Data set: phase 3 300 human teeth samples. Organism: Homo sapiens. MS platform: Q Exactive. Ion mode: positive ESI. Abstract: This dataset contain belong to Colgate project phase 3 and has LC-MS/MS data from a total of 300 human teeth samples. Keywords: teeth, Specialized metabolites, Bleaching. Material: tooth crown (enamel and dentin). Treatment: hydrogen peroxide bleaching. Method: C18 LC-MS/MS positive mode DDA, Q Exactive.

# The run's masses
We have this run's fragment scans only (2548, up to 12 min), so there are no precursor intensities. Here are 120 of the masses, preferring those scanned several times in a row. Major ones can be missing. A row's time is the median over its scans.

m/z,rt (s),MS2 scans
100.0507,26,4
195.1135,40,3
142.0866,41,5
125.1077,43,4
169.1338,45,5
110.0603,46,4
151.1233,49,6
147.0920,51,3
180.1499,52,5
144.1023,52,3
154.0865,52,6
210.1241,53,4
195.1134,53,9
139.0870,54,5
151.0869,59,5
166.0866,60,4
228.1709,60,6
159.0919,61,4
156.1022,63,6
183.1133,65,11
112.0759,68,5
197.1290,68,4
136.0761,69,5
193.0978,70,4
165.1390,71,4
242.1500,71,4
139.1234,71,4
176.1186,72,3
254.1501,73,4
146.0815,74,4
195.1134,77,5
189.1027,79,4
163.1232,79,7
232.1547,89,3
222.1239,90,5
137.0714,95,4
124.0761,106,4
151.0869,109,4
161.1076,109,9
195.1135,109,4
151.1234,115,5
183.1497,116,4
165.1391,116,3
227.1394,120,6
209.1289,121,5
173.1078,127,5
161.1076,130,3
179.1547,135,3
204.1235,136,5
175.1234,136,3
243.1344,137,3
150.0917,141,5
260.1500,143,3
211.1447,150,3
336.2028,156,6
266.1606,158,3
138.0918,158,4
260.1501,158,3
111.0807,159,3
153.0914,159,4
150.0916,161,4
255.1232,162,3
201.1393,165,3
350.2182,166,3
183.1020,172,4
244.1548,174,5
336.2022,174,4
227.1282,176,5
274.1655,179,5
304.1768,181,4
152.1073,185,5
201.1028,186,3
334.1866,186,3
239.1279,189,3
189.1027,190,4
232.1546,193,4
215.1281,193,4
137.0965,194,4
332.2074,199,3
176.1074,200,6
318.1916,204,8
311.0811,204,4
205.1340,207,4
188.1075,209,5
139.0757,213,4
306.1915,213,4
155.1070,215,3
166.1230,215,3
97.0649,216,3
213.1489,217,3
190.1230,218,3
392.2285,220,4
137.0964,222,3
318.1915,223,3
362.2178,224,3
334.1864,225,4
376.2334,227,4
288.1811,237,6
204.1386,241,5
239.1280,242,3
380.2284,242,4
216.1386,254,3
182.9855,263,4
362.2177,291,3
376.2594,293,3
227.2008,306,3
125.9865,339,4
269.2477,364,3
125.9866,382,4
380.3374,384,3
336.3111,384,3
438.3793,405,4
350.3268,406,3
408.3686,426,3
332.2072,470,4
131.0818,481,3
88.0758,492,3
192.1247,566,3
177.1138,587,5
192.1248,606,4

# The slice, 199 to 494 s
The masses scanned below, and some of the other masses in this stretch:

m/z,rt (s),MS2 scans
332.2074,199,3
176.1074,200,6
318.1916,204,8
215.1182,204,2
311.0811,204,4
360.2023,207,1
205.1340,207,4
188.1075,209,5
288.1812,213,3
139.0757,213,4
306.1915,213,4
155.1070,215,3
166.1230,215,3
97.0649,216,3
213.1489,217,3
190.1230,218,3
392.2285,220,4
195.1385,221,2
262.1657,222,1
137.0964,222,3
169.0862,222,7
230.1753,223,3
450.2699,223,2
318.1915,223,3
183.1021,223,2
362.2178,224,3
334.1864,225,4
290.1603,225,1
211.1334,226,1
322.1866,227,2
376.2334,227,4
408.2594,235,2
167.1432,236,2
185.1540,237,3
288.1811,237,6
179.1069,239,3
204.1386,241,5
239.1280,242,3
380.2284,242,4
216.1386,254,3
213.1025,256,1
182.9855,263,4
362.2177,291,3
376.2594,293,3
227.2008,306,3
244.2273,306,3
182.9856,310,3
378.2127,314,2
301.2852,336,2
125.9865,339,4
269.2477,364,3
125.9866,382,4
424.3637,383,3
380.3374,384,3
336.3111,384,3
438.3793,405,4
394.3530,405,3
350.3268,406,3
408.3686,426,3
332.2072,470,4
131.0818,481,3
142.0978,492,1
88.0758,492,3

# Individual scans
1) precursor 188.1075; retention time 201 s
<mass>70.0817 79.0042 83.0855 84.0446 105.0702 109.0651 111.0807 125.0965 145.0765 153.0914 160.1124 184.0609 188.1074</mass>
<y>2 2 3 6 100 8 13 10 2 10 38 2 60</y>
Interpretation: The ion is C12H14NO+. (p = 0.97).
Peaks: 188.1074: precursor; 160.1124: C11H14N+ (CO lost); 111.0807: C7H11O+ (C5H3N lost); 109.0651: C7H9O+ (C5H5N lost); 105.0702: C8H9+ (C4H5NO lost); 84.0446: C4H6NO+

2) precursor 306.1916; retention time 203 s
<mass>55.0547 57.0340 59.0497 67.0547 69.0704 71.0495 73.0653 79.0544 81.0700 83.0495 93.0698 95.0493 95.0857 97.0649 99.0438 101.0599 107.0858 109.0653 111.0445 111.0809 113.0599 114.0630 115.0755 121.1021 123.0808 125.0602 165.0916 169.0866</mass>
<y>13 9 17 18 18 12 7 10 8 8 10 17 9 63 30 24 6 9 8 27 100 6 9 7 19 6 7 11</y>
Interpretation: C14H28NO6+; most likely C14H24O6 as [M+NH4]+. No structure assigned. (p = 0.96).
Peaks: 165.0916: C10H13O2+; 125.0602: C7H9O2+; 123.0808: C8H11O+; 121.1021: C9H13+; 115.0755: C6H11O2+; 113.0599: C6H9O2+; 111.0809: C7H11O+; 111.0445: C6H7O2+; 109.0653: C7H9O+; 107.0858: C8H11+; 101.0599: C5H9O2+; 99.0438: C5H7O2+; 97.0649: C6H9O+; 95.0857: C7H11+; 95.0493: C6H7O+; 93.0698: C7H9+; 83.0495: C5H7O+; 81.0700: C6H9+; 79.0544: C6H7+; 73.0653: C4H9O+; 71.0495: C4H7O+; 69.0704: C5H9+; 67.0547: C5H7+; 59.0497: C3H7O+; 57.0340: C3H5O+; 55.0547: C4H7+

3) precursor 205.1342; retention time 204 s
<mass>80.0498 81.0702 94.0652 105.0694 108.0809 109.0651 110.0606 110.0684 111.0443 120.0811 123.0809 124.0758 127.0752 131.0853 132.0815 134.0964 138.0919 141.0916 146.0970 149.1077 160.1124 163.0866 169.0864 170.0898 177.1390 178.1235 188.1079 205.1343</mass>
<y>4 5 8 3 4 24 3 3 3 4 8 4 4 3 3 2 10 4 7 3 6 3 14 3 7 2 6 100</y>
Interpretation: The ion is C12H17N2O+. (p = 0.97).
Peaks: 205.1343: precursor; 188.1079: C12H14NO+ (NH3 lost); 178.1235: C11H16NO+ (HCN lost); 177.1390: C11H17N2+ (CO lost); 163.0866: C9H11N2O+ (C3H6 lost); 160.1124: C11H14N+ (CH3NO lost); 149.1077: C9H13N2+ (C3H4O lost); 146.0970: C10H12N+ (C2H5NO lost); 138.0919: C8H12NO+ (C4H5N lost); 134.0964: C9H12N+ (C3H5NO lost); 132.0815: C9H10N+ (C3H7NO lost); 131.0853: C10H11+ (C2H6N2O lost); 124.0758: C7H10NO+ (C5H7N lost); 123.0809: C8H11O+ (C4H6N2 lost); 120.0811: C8H10N+ (C4H7NO lost); 110.0606: C6H8NO+ (C6H9N lost); 109.0651: C7H9O+ (C5H8N2 lost); 108.0809: C7H10N+ (C5H7NO lost); 105.0694: C8H9+; 94.0652: C6H8N+; 81.0702: C6H9+; 80.0498: C5H6N+

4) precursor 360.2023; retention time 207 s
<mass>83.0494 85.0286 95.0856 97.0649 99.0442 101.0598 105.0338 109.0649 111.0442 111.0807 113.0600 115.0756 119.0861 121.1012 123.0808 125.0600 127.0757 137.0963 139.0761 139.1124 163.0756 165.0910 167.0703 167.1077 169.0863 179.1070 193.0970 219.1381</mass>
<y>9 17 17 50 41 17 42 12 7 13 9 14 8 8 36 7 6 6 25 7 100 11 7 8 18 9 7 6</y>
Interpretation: Formula only (level 4): ion C17H30NO7+; adduct uncertain.
Peaks: 219.1381: C14H19O2+; 179.1070: C11H15O2+; 169.0863: C9H13O3+; 167.1077: C10H15O2+; 167.0703: C9H11O3+; 165.0910: C10H13O2+; 163.0756: C10H11O2+; 139.1124: C9H15O+; 139.0761: C8H11O2+; 137.0963: C9H13O+; 127.0757: C7H11O2+; 125.0600: C7H9O2+; 123.0808: C8H11O+; 121.1012: C9H13+; 119.0861: C9H11+; 115.0756: C6H11O2+; 113.0600: C6H9O2+; 111.0807: C7H11O+; 111.0442: C6H7O2+; 109.0649: C7H9O+; 105.0338: C7H5O+; 101.0598: C5H9O2+; 99.0442: C5H7O2+; 97.0649: C6H9O+; 95.0856: C7H11+; 85.0286: C4H5O2+; 83.0494: C5H7O+

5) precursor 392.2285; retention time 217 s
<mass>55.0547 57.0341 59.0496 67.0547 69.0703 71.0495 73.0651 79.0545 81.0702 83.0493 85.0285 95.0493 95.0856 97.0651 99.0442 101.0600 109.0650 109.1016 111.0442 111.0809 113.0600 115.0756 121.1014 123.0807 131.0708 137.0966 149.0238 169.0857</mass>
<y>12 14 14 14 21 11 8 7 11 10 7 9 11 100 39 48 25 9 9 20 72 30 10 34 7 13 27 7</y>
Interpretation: C18H34NO8+; most likely C18H30O8 as [M+NH4]+. No structure assigned. (p = 0.96).
Peaks: 169.0857: C9H13O3+; 149.0238: C8H5O3+; 137.0966: C9H13O+; 131.0708: C6H11O3+; 123.0807: C8H11O+; 121.1014: C9H13+; 115.0756: C6H11O2+; 113.0600: C6H9O2+; 111.0809: C7H11O+; 111.0442: C6H7O2+; 109.1016: C8H13+; 109.0650: C7H9O+; 101.0600: C5H9O2+; 99.0442: C5H7O2+; 97.0651: C6H9O+; 95.0856: C7H11+; 95.0493: C6H7O+; 85.0285: C4H5O2+; 83.0493: C5H7O+; 81.0702: C6H9+; 79.0545: C6H7+; 73.0651: C4H9O+; 71.0495: C4H7O+; 69.0703: C5H9+; 67.0547: C5H7+; 59.0496: C3H7O+; 57.0341: C3H5O+; 55.0547: C4H7+
Ranked candidates for C18H30O8 [M+NH4]+: CC(OCC1CO1)C(OCC1CO1)C(OCC1CO1)C(C)OCC1CO1: 7%; C(OCC(COCC1CO1)C(COCC1CO1)COCC1CO1)C1CO1: 4%; something else: 89%

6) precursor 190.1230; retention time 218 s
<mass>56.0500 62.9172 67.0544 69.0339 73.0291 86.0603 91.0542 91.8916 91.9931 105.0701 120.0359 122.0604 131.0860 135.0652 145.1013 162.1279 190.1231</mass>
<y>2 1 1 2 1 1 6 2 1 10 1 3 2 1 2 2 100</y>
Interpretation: The ion is C12H16NO+. (p = 0.98).
Peaks: 190.1231: precursor; 162.1279: C11H16N+ (CO lost); 145.1013: C11H13+ (CH3NO lost); 131.0860: C10H11+ (C2H5NO lost); 122.0604: C7H8NO+ (C5H8 lost); 105.0701: C8H9+ (C4H7NO lost); 91.0542: C7H7+ (C5H9NO lost); 86.0603: C4H8NO+; 69.0339: C4H5O+; 67.0544: C5H7+; 56.0500: C3H6N+

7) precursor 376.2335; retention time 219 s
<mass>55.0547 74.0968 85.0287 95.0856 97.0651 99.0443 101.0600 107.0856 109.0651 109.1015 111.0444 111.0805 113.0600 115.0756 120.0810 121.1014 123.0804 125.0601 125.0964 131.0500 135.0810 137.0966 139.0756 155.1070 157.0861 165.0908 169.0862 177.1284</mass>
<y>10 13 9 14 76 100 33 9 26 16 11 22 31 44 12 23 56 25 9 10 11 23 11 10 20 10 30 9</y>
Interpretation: C18H34NO7+; most likely C18H30O7 as [M+NH4]+. No structure assigned. (p = 0.94).
Peaks: 177.1284: C12H17O+; 169.0862: C9H13O3+; 165.0908: C10H13O2+; 157.0861: C8H13O3+; 155.1070: C9H15O2+; 139.0756: C8H11O2+; 137.0966: C9H13O+; 135.0810: C9H11O+; 131.0500: C9H7O+; 125.0964: C8H13O+; 125.0601: C7H9O2+; 123.0804: C8H11O+; 121.1014: C9H13+; 115.0756: C6H11O2+; 113.0600: C6H9O2+; 111.0805: C7H11O+; 111.0444: C6H7O2+; 109.1015: C8H13+; 109.0651: C7H9O+; 107.0856: C8H11+; 101.0600: C5H9O2+; 99.0443: C5H7O2+; 97.0651: C6H9O+; 95.0856: C7H11+; 85.0287: C4H5O2+; 55.0547: C4H7+

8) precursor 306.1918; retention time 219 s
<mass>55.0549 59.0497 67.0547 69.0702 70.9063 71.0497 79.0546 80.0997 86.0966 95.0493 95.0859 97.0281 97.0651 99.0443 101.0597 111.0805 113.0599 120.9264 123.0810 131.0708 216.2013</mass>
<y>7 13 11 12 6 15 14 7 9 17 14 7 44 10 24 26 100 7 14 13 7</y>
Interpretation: C14H28NO6+; most likely C14H24O6 as [M+NH4]+. No structure assigned. (p = 0.93).
Peaks: 131.0708: C6H11O3+; 123.0810: C8H11O+; 113.0599: C6H9O2+; 111.0805: C7H11O+; 101.0597: C5H9O2+; 99.0443: C5H7O2+; 97.0651: C6H9O+; 97.0281: C5H5O2+; 95.0859: C7H11+; 95.0493: C6H7O+; 79.0546: C6H7+; 71.0497: C4H7O+; 69.0702: C5H9+; 67.0547: C5H7+; 59.0497: C3H7O+; 55.0549: C4H7+

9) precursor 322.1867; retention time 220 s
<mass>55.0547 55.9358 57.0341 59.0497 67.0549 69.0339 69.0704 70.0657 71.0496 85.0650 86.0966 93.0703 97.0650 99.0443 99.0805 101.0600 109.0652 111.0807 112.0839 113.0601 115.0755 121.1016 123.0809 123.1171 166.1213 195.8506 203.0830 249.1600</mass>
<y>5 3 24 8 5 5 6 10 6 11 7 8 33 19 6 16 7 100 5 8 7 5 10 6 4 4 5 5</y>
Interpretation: C14H28NO7+; most likely C14H24O7 as [M+NH4]+. No structure assigned. (p = 0.91).
Peaks: 123.1171: C9H15+; 123.0809: C8H11O+; 121.1016: C9H13+; 115.0755: C6H11O2+; 113.0601: C6H9O2+; 111.0807: C7H11O+; 109.0652: C7H9O+; 101.0600: C5H9O2+; 99.0805: C6H11O+; 99.0443: C5H7O2+; 97.0650: C6H9O+; 93.0703: C7H9+; 85.0650: C5H9O+; 71.0496: C4H7O+; 69.0704: C5H9+; 69.0339: C4H5O+; 67.0549: C5H7+; 59.0497: C3H7O+; 57.0341: C3H5O+; 55.0547: C4H7+

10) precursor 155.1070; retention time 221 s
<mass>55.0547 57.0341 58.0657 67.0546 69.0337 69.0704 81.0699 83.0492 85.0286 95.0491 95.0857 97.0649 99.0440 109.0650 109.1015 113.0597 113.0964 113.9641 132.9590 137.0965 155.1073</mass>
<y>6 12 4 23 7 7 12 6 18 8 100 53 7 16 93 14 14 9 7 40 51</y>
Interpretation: C9H15O2+; most likely C9H14O2 as [M+H]+. No structure assigned. (p = 0.87).
Peaks: 155.1073: precursor; 137.0965: C9H13O+ (H2O lost); 113.0964: C7H13O+ (C2H2O lost); 113.0597: C6H9O2+ (C3H6 lost); 109.1015: C8H13+ (CH2O2 lost); 109.0650: C7H9O+ (C2H6O lost); 99.0440: C5H7O2+ (C4H8 lost); 97.0649: C6H9O+ (C3H6O lost); 95.0857: C7H11+ (C2H4O2 lost); 95.0491: C6H7O+ (C3H8O lost); 85.0286: C4H5O2+ (C5H10 lost); 83.0492: C5H7O+ (C4H8O lost); 81.0699: C6H9+ (C3H6O2 lost); 69.0704: C5H9+ (C4H6O2 lost); 69.0337: C4H5O+ (C5H10O lost); 67.0546: C5H7+ (C4H8O2 lost); 57.0341: C3H5O+ (C6H10O lost); 55.0547: C4H7+

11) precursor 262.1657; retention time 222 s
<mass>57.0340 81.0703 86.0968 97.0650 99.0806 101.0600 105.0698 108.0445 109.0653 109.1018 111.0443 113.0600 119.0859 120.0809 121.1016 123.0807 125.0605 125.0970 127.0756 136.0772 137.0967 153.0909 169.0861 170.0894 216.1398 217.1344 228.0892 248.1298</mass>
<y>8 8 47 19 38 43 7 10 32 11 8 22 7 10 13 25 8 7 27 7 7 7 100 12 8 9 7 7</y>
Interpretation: The ion is C12H24NO5+. (p = 1.00).
Peaks: 169.0861: C9H13O3+; 153.0909: C9H13O2+; 137.0967: C9H13O+; 127.0756: C7H11O2+; 125.0970: C8H13O+; 125.0605: C7H9O2+; 123.0807: C8H11O+; 121.1016: C9H13+; 119.0859: C9H11+; 113.0600: C6H9O2+; 111.0443: C6H7O2+; 109.1018: C8H13+; 109.0653: C7H9O+; 105.0698: C8H9+; 101.0600: C5H9O2+; 99.0806: C6H11O+; 97.0650: C6H9O+; 81.0703: C6H9+; 57.0340: C3H5O+

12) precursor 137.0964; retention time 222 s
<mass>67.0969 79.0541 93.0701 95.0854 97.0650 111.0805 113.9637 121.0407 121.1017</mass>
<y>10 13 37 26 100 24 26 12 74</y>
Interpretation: The ion is C9H13O+. (p = 1.00).
Peaks: 111.0805: C7H11O+ (C2H2 lost); 97.0650: C6H9O+ (C3H4 lost); 95.0854: C7H11+ (C2H2O lost); 93.0701: C7H9+ (C2H4O lost); 79.0541: C6H7+ (C3H6O lost)

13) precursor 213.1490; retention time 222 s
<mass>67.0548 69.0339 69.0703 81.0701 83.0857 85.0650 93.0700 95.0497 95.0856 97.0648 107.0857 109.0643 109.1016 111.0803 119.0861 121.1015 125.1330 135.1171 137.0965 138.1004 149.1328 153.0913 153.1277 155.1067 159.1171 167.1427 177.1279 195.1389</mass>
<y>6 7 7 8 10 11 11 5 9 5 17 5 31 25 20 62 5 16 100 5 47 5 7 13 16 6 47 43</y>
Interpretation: C12H21O3+; most likely C12H20O3 as [M+H]+. No structure assigned. (p = 0.93).
Peaks: 195.1389: C12H19O2+ (H2O lost); 177.1279: C12H17O+ (2 H2O lost); 167.1427: C11H19O+ (CH2O2 lost); 159.1171: C12H15+ (3 H2O lost); 155.1067: C9H15O2+ (C3H6O lost); 153.1277: C10H17O+ (C2H4O2 lost); 153.0913: C9H13O2+ (C3H8O lost); 149.1328: C11H17+ (CH2O2 + H2O lost); 137.0965: C9H13O+ (C3H8O2 lost); 135.1171: C10H15+ (C2H6O3 lost); 125.1330: C9H17+ (C3H4O3 lost); 121.1015: C9H13+ (C3H8O3 lost); 119.0861: C9H11+; 111.0803: C7H11O+; 109.1016: C8H13+; 109.0643: C7H9O+; 107.0857: C8H11+; 97.0648: C6H9O+; 95.0856: C7H11+; 95.0497: C6H7O+; 93.0700: C7H9+; 85.0650: C5H9O+; 83.0857: C6H11+; 81.0701: C6H9+; 69.0703: C5H9+; 69.0339: C4H5O+; 67.0548: C5H7+

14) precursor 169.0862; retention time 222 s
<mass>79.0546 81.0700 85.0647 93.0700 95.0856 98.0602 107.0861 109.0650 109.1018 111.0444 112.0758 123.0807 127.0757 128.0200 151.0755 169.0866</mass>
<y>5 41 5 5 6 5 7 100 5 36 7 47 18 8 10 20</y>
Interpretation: The ion is C9H13O3+. (p = 1.00).
Peaks: 169.0866: precursor; 151.0755: C9H11O2+ (H2O lost); 127.0757: C7H11O2+ (C2H2O lost); 123.0807: C8H11O+ (CH2O2 lost); 111.0444: C6H7O2+ (C3H6O lost); 109.0650: C7H9O+ (C2H4O2 lost); 107.0861: C8H11+ (CH2O3 lost); 95.0856: C7H11+ (C2H2O3 lost); 93.0700: C7H9+ (C2H4O3 lost); 85.0647: C5H9O+ (C4H4O2 lost); 81.0700: C6H9+ (C3H4O3 lost); 79.0546: C6H7+ (C3H6O3 lost)

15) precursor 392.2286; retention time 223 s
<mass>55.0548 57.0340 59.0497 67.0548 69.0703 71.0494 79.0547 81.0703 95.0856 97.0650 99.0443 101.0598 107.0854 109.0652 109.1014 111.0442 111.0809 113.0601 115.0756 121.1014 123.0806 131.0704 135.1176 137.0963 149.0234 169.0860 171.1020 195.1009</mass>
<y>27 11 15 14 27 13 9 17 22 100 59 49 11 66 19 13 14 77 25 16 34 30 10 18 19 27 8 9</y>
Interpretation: C18H34NO8+; most likely C18H30O8 as [M+NH4]+. No structure assigned. (p = 0.95).
Peaks: 171.1020: C9H15O3+; 169.0860: C9H13O3+; 149.0234: C8H5O3+; 137.0963: C9H13O+; 135.1176: C10H15+; 131.0704: C6H11O3+; 123.0806: C8H11O+; 121.1014: C9H13+; 115.0756: C6H11O2+; 113.0601: C6H9O2+; 111.0809: C7H11O+; 111.0442: C6H7O2+; 109.1014: C8H13+; 109.0652: C7H9O+; 107.0854: C8H11+; 101.0598: C5H9O2+; 99.0443: C5H7O2+; 97.0650: C6H9O+; 95.0856: C7H11+; 81.0703: C6H9+; 79.0547: C6H7+; 71.0494: C4H7O+; 69.0703: C5H9+; 67.0548: C5H7+; 59.0497: C3H7O+; 57.0340: C3H5O+; 55.0548: C4H7+
Ranked candidates for C18H30O8 [M+NH4]+: CC(OCC1CO1)C(OCC1CO1)C(OCC1CO1)C(C)OCC1CO1: 7%; C(OCC(COCC1CO1)C(COCC1CO1)COCC1CO1)C1CO1: 4%; something else: 89%

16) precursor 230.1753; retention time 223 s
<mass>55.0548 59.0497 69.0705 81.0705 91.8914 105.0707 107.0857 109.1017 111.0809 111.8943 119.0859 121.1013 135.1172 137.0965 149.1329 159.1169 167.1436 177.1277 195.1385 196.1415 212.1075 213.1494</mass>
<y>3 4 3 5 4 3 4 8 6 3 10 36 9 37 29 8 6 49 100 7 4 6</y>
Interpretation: C12H24NO3+; most likely C12H20O3 as [M+NH4]+. No structure assigned. (p = 0.96).
Peaks: 213.1494: C12H21O3+ (NH3 lost); 195.1385: C12H19O2+ (H2O + NH3 lost); 177.1277: C12H17O+ (2 H2O + NH3 lost); 167.1436: C11H19O+ (CH5NO2 lost); 159.1169: C12H15+; 149.1329: C11H17+; 137.0965: C9H13O+; 135.1172: C10H15+; 121.1013: C9H13+; 119.0859: C9H11+; 111.0809: C7H11O+; 109.1017: C8H13+; 107.0857: C8H11+; 81.0705: C6H9+; 59.0497: C3H7O+

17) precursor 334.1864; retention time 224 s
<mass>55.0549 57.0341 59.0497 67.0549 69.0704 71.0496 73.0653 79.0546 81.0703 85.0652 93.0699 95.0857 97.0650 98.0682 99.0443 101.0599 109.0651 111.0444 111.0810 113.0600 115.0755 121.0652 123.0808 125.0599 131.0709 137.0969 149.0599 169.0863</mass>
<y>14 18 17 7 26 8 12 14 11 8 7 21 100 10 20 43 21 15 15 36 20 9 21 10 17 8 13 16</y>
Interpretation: The ion is C15H28NO7+. (p = 0.98).
Peaks: 169.0863: C9H13O3+; 149.0599: C9H9O2+; 137.0969: C9H13O+; 131.0709: C6H11O3+; 125.0599: C7H9O2+; 123.0808: C8H11O+; 121.0652: C8H9O+; 115.0755: C6H11O2+; 113.0600: C6H9O2+; 111.0810: C7H11O+; 111.0444: C6H7O2+; 109.0651: C7H9O+; 101.0599: C5H9O2+; 99.0443: C5H7O2+; 97.0650: C6H9O+; 95.0857: C7H11+; 93.0699: C7H9+; 85.0652: C5H9O+; 81.0703: C6H9+; 79.0546: C6H7+; 73.0653: C4H9O+; 71.0496: C4H7O+; 69.0704: C5H9+; 67.0549: C5H7+; 59.0497: C3H7O+; 57.0341: C3H5O+; 55.0549: C4H7+

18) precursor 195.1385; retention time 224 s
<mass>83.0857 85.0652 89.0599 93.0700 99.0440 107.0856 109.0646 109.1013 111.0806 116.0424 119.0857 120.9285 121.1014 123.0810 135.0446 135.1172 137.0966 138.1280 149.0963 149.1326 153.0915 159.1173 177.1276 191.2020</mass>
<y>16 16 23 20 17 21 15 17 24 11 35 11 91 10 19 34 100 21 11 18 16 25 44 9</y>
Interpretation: Elutes with scan 16, and together they fit one molecule, C12H20O3, as [M+NH4]+ there and [M+H-H2O]+ here. That would make the ion C12H19O2+.
Peaks: 177.1276: C12H17O+ (H2O lost); 159.1173: C12H15+ (2 H2O lost); 153.0915: C9H13O2+ (C3H6 lost); 149.1326: C11H17+ (CH2O2 lost); 149.0963: C10H13O+ (C2H6O lost); 137.0966: C9H13O+ (C3H6O lost); 135.1172: C10H15+ (C2H4O2 lost); 123.0810: C8H11O+ (C4H8O lost); 121.1014: C9H13+ (C3H6O2 lost); 119.0857: C9H11+ (C3H8O2 lost); 111.0806: C7H11O+ (C5H8O lost); 109.1013: C8H13+ (C4H6O2 lost); 109.0646: C7H9O+ (C5H10O lost); 107.0856: C8H11+ (C4H8O2 lost); 99.0440: C5H7O2+ (C7H12 lost); 93.0700: C7H9+; 85.0652: C5H9O+; 83.0857: C6H11+

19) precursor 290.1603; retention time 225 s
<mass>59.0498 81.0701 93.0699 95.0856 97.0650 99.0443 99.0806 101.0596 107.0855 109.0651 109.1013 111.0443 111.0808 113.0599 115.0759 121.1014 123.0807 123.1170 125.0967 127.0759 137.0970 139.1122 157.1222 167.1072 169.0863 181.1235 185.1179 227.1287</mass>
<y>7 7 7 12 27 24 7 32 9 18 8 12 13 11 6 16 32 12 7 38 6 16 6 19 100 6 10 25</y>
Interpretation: The ion is C13H24NO6+. (p = 0.98).
Peaks: 227.1287: C12H19O4+ (CH5NO2 lost); 185.1179: C10H17O3+; 181.1235: C11H17O2+; 169.0863: C9H13O3+; 167.1072: C10H15O2+; 157.1222: C9H17O2+; 139.1122: C9H15O+; 137.0970: C9H13O+; 127.0759: C7H11O2+; 125.0967: C8H13O+; 123.1170: C9H15+; 123.0807: C8H11O+; 121.1014: C9H13+; 115.0759: C6H11O2+; 113.0599: C6H9O2+; 111.0808: C7H11O+; 111.0443: C6H7O2+; 109.1013: C8H13+; 109.0651: C7H9O+; 107.0855: C8H11+; 101.0596: C5H9O2+; 99.0806: C6H11O+; 99.0443: C5H7O2+; 97.0650: C6H9O+; 95.0856: C7H11+; 93.0699: C7H9+; 81.0701: C6H9+; 59.0498: C3H7O+

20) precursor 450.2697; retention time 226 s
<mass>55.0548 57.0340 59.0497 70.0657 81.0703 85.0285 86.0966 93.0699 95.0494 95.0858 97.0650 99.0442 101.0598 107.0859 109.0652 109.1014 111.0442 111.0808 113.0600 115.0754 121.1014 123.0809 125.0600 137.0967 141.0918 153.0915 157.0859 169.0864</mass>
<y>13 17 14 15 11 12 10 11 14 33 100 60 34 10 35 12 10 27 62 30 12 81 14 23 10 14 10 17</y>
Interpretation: C21H40NO9+; most likely C21H36O9 as [M+NH4]+. No structure assigned. (p = 0.96).
Peaks: 169.0864: C9H13O3+; 157.0859: C8H13O3+; 153.0915: C9H13O2+; 141.0918: C8H13O2+; 137.0967: C9H13O+; 125.0600: C7H9O2+; 123.0809: C8H11O+; 121.1014: C9H13+; 115.0754: C6H11O2+; 113.0600: C6H9O2+; 111.0808: C7H11O+; 111.0442: C6H7O2+; 109.1014: C8H13+; 109.0652: C7H9O+; 107.0859: C8H11+; 101.0598: C5H9O2+; 99.0442: C5H7O2+; 97.0650: C6H9O+; 95.0858: C7H11+; 95.0494: C6H7O+; 93.0699: C7H9+; 85.0285: C4H5O2+; 81.0703: C6H9+; 59.0497: C3H7O+; 57.0340: C3H5O+; 55.0548: C4H7+

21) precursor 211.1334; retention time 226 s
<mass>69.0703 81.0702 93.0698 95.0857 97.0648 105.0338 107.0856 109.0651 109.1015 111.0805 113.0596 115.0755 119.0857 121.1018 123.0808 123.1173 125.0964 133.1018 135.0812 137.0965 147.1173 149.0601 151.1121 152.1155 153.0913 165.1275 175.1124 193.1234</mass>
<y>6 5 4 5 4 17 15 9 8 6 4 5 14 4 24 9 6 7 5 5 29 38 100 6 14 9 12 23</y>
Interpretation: The ion is C12H19O3+. (p = 1.00).
Peaks: 193.1234: C12H17O2+ (H2O lost); 175.1124: C12H15O+ (2 H2O lost); 165.1275: C11H17O+ (CH2O2 lost); 153.0913: C9H13O2+ (C3H6O lost); 151.1121: C10H15O+ (C2H4O2 lost); 149.0601: C9H9O2+; 147.1173: C11H15+ (CH2O2 + H2O lost); 137.0965: C9H13O+ (C3H6O2 lost); 135.0812: C9H11O+ (C3H8O2 lost); 133.1018: C10H13+ (C2H6O3 lost); 125.0964: C8H13O+ (C4H6O2 lost); 123.1173: C9H15+ (C3H4O3 lost); 123.0808: C8H11O+ (C4H8O2 lost); 121.1018: C9H13+ (C3H6O3 lost); 119.0857: C9H11+ (C3H8O3 lost); 115.0755: C6H11O2+ (C6H8O lost); 113.0596: C6H9O2+ (C6H10O lost); 111.0805: C7H11O+; 109.1015: C8H13+; 109.0651: C7H9O+; 107.0856: C8H11+; 105.0338: C7H5O+; 97.0648: C6H9O+; 95.0857: C7H11+; 93.0698: C7H9+; 81.0702: C6H9+; 69.0703: C5H9+

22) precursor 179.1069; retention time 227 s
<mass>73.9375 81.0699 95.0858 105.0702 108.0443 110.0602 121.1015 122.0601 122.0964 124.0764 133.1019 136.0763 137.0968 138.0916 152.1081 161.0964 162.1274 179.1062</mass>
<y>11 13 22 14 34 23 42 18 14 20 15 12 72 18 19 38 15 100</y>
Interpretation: The ion is C11H15O2+. (p = 0.99).
Peaks: 179.1062: precursor; 161.0964: C11H13O+ (H2O lost); 137.0968: C9H13O+ (C2H2O lost); 133.1019: C10H13+ (CH2O2 lost); 121.1015: C9H13+ (C2H2O2 lost); 105.0702: C8H9+ (C3H6O2 lost); 95.0858: C7H11+ (C4H4O2 lost); 81.0699: C6H9+ (C5H6O2 lost)
Ranked candidates for C11H14O2 [M+H]+: CC12CCC(=O)C=C1CCCC2=O: 10%; 1,3a-dimethyl-3,5,6,7-tetrahydroindene-2,4-dione, CC1=C2CCCC(=O)C2(C)CC1=O: 3%; 3-methyladamantane-2,4-dione, CC12CC3CC(CC(C3)C1=O)C2=O: 3%; something else: 84%

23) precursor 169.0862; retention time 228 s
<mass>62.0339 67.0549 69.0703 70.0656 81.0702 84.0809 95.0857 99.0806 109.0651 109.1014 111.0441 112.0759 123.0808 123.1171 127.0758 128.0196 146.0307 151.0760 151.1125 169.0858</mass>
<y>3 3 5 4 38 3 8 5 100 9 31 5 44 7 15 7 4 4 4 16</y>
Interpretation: The ion is C9H13O3+. (p = 1.00).
Peaks: 169.0858: precursor; 127.0758: C7H11O2+ (C2H2O lost); 123.0808: C8H11O+ (CH2O2 lost); 111.0441: C6H7O2+ (C3H6O lost); 109.0651: C7H9O+ (C2H4O2 lost); 99.0806: C6H11O+ (C3H2O2 lost); 95.0857: C7H11+ (C2H2O3 lost); 81.0702: C6H9+ (C3H4O3 lost); 69.0703: C5H9+

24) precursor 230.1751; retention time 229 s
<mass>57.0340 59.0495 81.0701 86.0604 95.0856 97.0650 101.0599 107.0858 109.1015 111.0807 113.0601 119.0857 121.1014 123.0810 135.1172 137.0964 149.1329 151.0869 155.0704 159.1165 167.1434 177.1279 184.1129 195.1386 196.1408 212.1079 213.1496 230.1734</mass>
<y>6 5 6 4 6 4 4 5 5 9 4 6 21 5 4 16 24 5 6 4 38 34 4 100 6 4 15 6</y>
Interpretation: C12H24NO3+; most likely C12H20O3 as [M+NH4]+. No structure assigned. (p = 0.93). Class: Lactones.
Peaks: 230.1734: precursor; 213.1496: C12H21O3+ (NH3 lost); 195.1386: C12H19O2+ (H2O + NH3 lost); 177.1279: C12H17O+ (2 H2O + NH3 lost); 167.1434: C11H19O+ (CH5NO2 lost); 149.1329: C11H17+; 137.0964: C9H13O+; 123.0810: C8H11O+; 121.1014: C9H13+; 119.0857: C9H11+; 113.0601: C6H9O2+; 111.0807: C7H11O+; 109.1015: C8H13+; 107.0858: C8H11+; 101.0599: C5H9O2+; 95.0856: C7H11+; 81.0701: C6H9+; 59.0495: C3H7O+; 57.0340: C3H5O+

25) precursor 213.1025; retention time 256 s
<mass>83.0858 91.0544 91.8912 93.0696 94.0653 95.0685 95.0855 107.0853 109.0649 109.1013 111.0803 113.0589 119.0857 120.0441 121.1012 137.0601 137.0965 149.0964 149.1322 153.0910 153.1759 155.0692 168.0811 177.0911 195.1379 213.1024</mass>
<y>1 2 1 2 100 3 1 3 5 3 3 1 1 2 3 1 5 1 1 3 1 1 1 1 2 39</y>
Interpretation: 1,3-Diphenylurea, O=C(Nc1ccccc1)Nc1ccccc1; C13H12N2O, [M+H]+. No standard was run. (p = 0.97). Class: Benzene and substituted derivatives.
Peaks: 213.1024: precursor; 109.0649: C7H9O+; 94.0653: C6H8N+ (piece *Nc1ccccc1)
Ranked candidates for C13H12N2O [M+H]+: 1,3-Diphenylurea, O=C(Nc1ccccc1)Nc1ccccc1: 97%; something else: 3%

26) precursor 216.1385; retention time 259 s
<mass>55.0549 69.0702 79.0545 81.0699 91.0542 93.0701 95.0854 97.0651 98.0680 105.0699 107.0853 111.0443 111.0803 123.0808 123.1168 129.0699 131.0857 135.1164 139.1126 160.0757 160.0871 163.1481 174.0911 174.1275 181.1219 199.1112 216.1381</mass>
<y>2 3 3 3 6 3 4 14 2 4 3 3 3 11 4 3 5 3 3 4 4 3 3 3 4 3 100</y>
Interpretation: C14H18NO+; most likely C14H17NO as [M+H]+. No structure assigned. (p = 0.83).
Peaks: 216.1381: precursor; 174.1275: C12H16N+ (C2H2O lost); 174.0911: C11H12NO+ (C3H6 lost); 160.0757: C10H10NO+ (C4H8 lost); 139.1126: C9H15O+ (C5H3N lost); 135.1164: C10H15+ (C4H3NO lost); 131.0857: C10H11+ (C4H7NO lost); 129.0699: C10H9+ (C4H9NO lost); 123.1168: C9H15+ (C5H3NO lost); 123.0808: C8H11O+ (C6H7N lost); 111.0803: C7H11O+; 107.0853: C8H11+; 105.0699: C8H9+; 97.0651: C6H9O+; 95.0854: C7H11+; 93.0701: C7H9+; 91.0542: C7H7+; 81.0699: C6H9+; 79.0545: C6H7+; 69.0702: C5H9+; 55.0549: C4H7+
Ranked candidates for C14H17NO [M+H]+: CC1C=CCC2C(C)(C)C=CC(=O)C12C#N: 5%; CC1=CCC2C(C)(C)C=CC(=O)C2(C#N)C1: 4%; CC1=CCC2(C#N)C(=O)C=CC(C)(C)C2C1: 3%; something else: 88%

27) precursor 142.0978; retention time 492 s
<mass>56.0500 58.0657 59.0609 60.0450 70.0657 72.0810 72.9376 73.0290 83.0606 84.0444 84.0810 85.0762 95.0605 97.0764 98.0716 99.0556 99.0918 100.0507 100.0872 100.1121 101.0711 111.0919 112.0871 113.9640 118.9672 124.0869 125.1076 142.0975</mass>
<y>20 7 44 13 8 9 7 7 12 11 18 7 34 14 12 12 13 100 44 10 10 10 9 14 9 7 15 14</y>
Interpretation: The ion is C6H12N3O+. (p = 0.98).
Peaks: 142.0975: precursor; 124.0869: C6H10N3+ (H2O lost); 112.0871: C5H10N3+ (CH2O lost); 101.0711: C4H9N2O+ (C2H3N lost); 100.0872: C4H10N3+ (C2H2O lost); 100.0507: C3H6N3O+ (C3H6 lost); 99.0918: C5H11N2+ (HNCO lost); 99.0556: C4H7N2O+ (C2H5N lost); 98.0716: C4H8N3+ (C2H4O lost); 97.0764: C5H9N2+ (CH3NO lost); 95.0605: C5H7N2+ (CH5NO lost); 85.0762: C4H9N2+ (C2H3NO lost); 84.0810: C5H10N+ (CH2N2O lost); 84.0444: C4H6NO+ (C2H6N2 lost); 83.0606: C4H7N2+ (C2H5NO lost); 72.0810: C4H10N+ (C2H2N2O lost); 70.0657: C4H8N+ (C2H4N2O lost); 60.0450: C2H6NO+ (C4H6N2 lost); 59.0609: C2H7N2+ (C4H5NO lost); 58.0657: C3H8N+ (C3H4N2O lost); 56.0500: C3H6N+ (C3H6N2O lost)

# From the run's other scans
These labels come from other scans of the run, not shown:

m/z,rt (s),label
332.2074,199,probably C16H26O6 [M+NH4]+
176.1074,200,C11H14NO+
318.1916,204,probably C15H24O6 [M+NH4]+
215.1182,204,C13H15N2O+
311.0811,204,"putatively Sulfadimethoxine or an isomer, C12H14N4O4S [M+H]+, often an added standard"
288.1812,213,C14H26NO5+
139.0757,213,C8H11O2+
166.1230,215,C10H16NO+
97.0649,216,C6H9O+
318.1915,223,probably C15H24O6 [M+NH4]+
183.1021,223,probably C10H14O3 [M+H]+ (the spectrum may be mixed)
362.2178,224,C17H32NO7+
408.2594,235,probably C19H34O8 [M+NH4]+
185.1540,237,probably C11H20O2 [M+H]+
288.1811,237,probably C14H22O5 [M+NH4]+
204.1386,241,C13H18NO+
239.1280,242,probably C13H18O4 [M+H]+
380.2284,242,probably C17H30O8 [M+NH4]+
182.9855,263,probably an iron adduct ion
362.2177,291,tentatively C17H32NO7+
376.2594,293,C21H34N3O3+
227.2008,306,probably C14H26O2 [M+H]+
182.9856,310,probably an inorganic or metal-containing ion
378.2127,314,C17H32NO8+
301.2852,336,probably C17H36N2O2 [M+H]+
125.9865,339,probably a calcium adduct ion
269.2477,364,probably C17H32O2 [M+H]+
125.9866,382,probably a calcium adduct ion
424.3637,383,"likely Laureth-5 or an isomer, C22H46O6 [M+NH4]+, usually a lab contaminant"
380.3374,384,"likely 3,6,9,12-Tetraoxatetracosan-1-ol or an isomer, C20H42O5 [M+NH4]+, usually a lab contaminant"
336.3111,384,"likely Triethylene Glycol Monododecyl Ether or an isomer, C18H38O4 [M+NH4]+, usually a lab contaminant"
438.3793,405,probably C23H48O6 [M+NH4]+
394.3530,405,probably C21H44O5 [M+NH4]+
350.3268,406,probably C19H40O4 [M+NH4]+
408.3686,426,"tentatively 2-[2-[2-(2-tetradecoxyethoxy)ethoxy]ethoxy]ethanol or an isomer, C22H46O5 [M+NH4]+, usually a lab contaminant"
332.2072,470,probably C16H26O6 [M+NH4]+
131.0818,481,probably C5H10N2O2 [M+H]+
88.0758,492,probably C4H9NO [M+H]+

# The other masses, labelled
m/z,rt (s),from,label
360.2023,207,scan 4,C17H30NO7+
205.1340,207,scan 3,C12H17N2O+
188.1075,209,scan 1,C12H14NO+
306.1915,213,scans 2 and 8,probably C14H24O6 [M+NH4]+
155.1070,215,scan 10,probably C9H14O2 [M+H]+
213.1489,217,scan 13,probably C12H20O3 [M+H]+
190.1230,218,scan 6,C12H16NO+
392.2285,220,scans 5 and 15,probably C18H30O8 [M+NH4]+
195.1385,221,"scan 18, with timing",probably [M+H-H2O]+ of the molecule that gives 230.1753 (C12H20O3)
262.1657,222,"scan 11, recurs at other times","C12H24NO5+ (perhaps background, or a peak's tail)"
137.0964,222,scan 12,C9H13O+
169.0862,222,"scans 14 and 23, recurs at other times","C9H13O3+ (perhaps background, or a peak's tail)"
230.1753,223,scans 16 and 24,probably C12H20O3 [M+NH4]+
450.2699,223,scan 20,probably C21H36O9 [M+NH4]+
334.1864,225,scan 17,C15H28NO7+
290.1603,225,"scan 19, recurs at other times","C13H24NO6+ (perhaps background, or a peak's tail)"
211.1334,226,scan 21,C12H19O3+
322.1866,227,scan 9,probably C14H24O7 [M+NH4]+
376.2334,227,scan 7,probably C18H30O7 [M+NH4]+
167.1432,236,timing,probably [M+H-H2O]+ of the molecule that gives 185.1540 (C11H20O2)
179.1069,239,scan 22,C11H15O2+
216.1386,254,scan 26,probably C14H17NO [M+H]+
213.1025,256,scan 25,"1,3-Diphenylurea, C13H12N2O [M+H]+, usually a lab contaminant"
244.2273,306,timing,probably [M+NH4]+ of the molecule that gives 227.2008 (C14H26O2)
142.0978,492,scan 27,C6H12N3O+

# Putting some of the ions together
- At 223 s, 2 masses probably come from one molecule, C12H20O3: 230.1753 [M+NH4]+ and 195.1385 [M+H-H2O]+.
- At 237 s, 2 masses probably come from one molecule, C11H20O2: 185.1540 [M+H]+ and 167.1432 [M+H-H2O]+.
- At 306 s, 2 masses probably come from one molecule, C14H26O2: 227.2008 [M+H]+ and 244.2273 [M+NH4]+.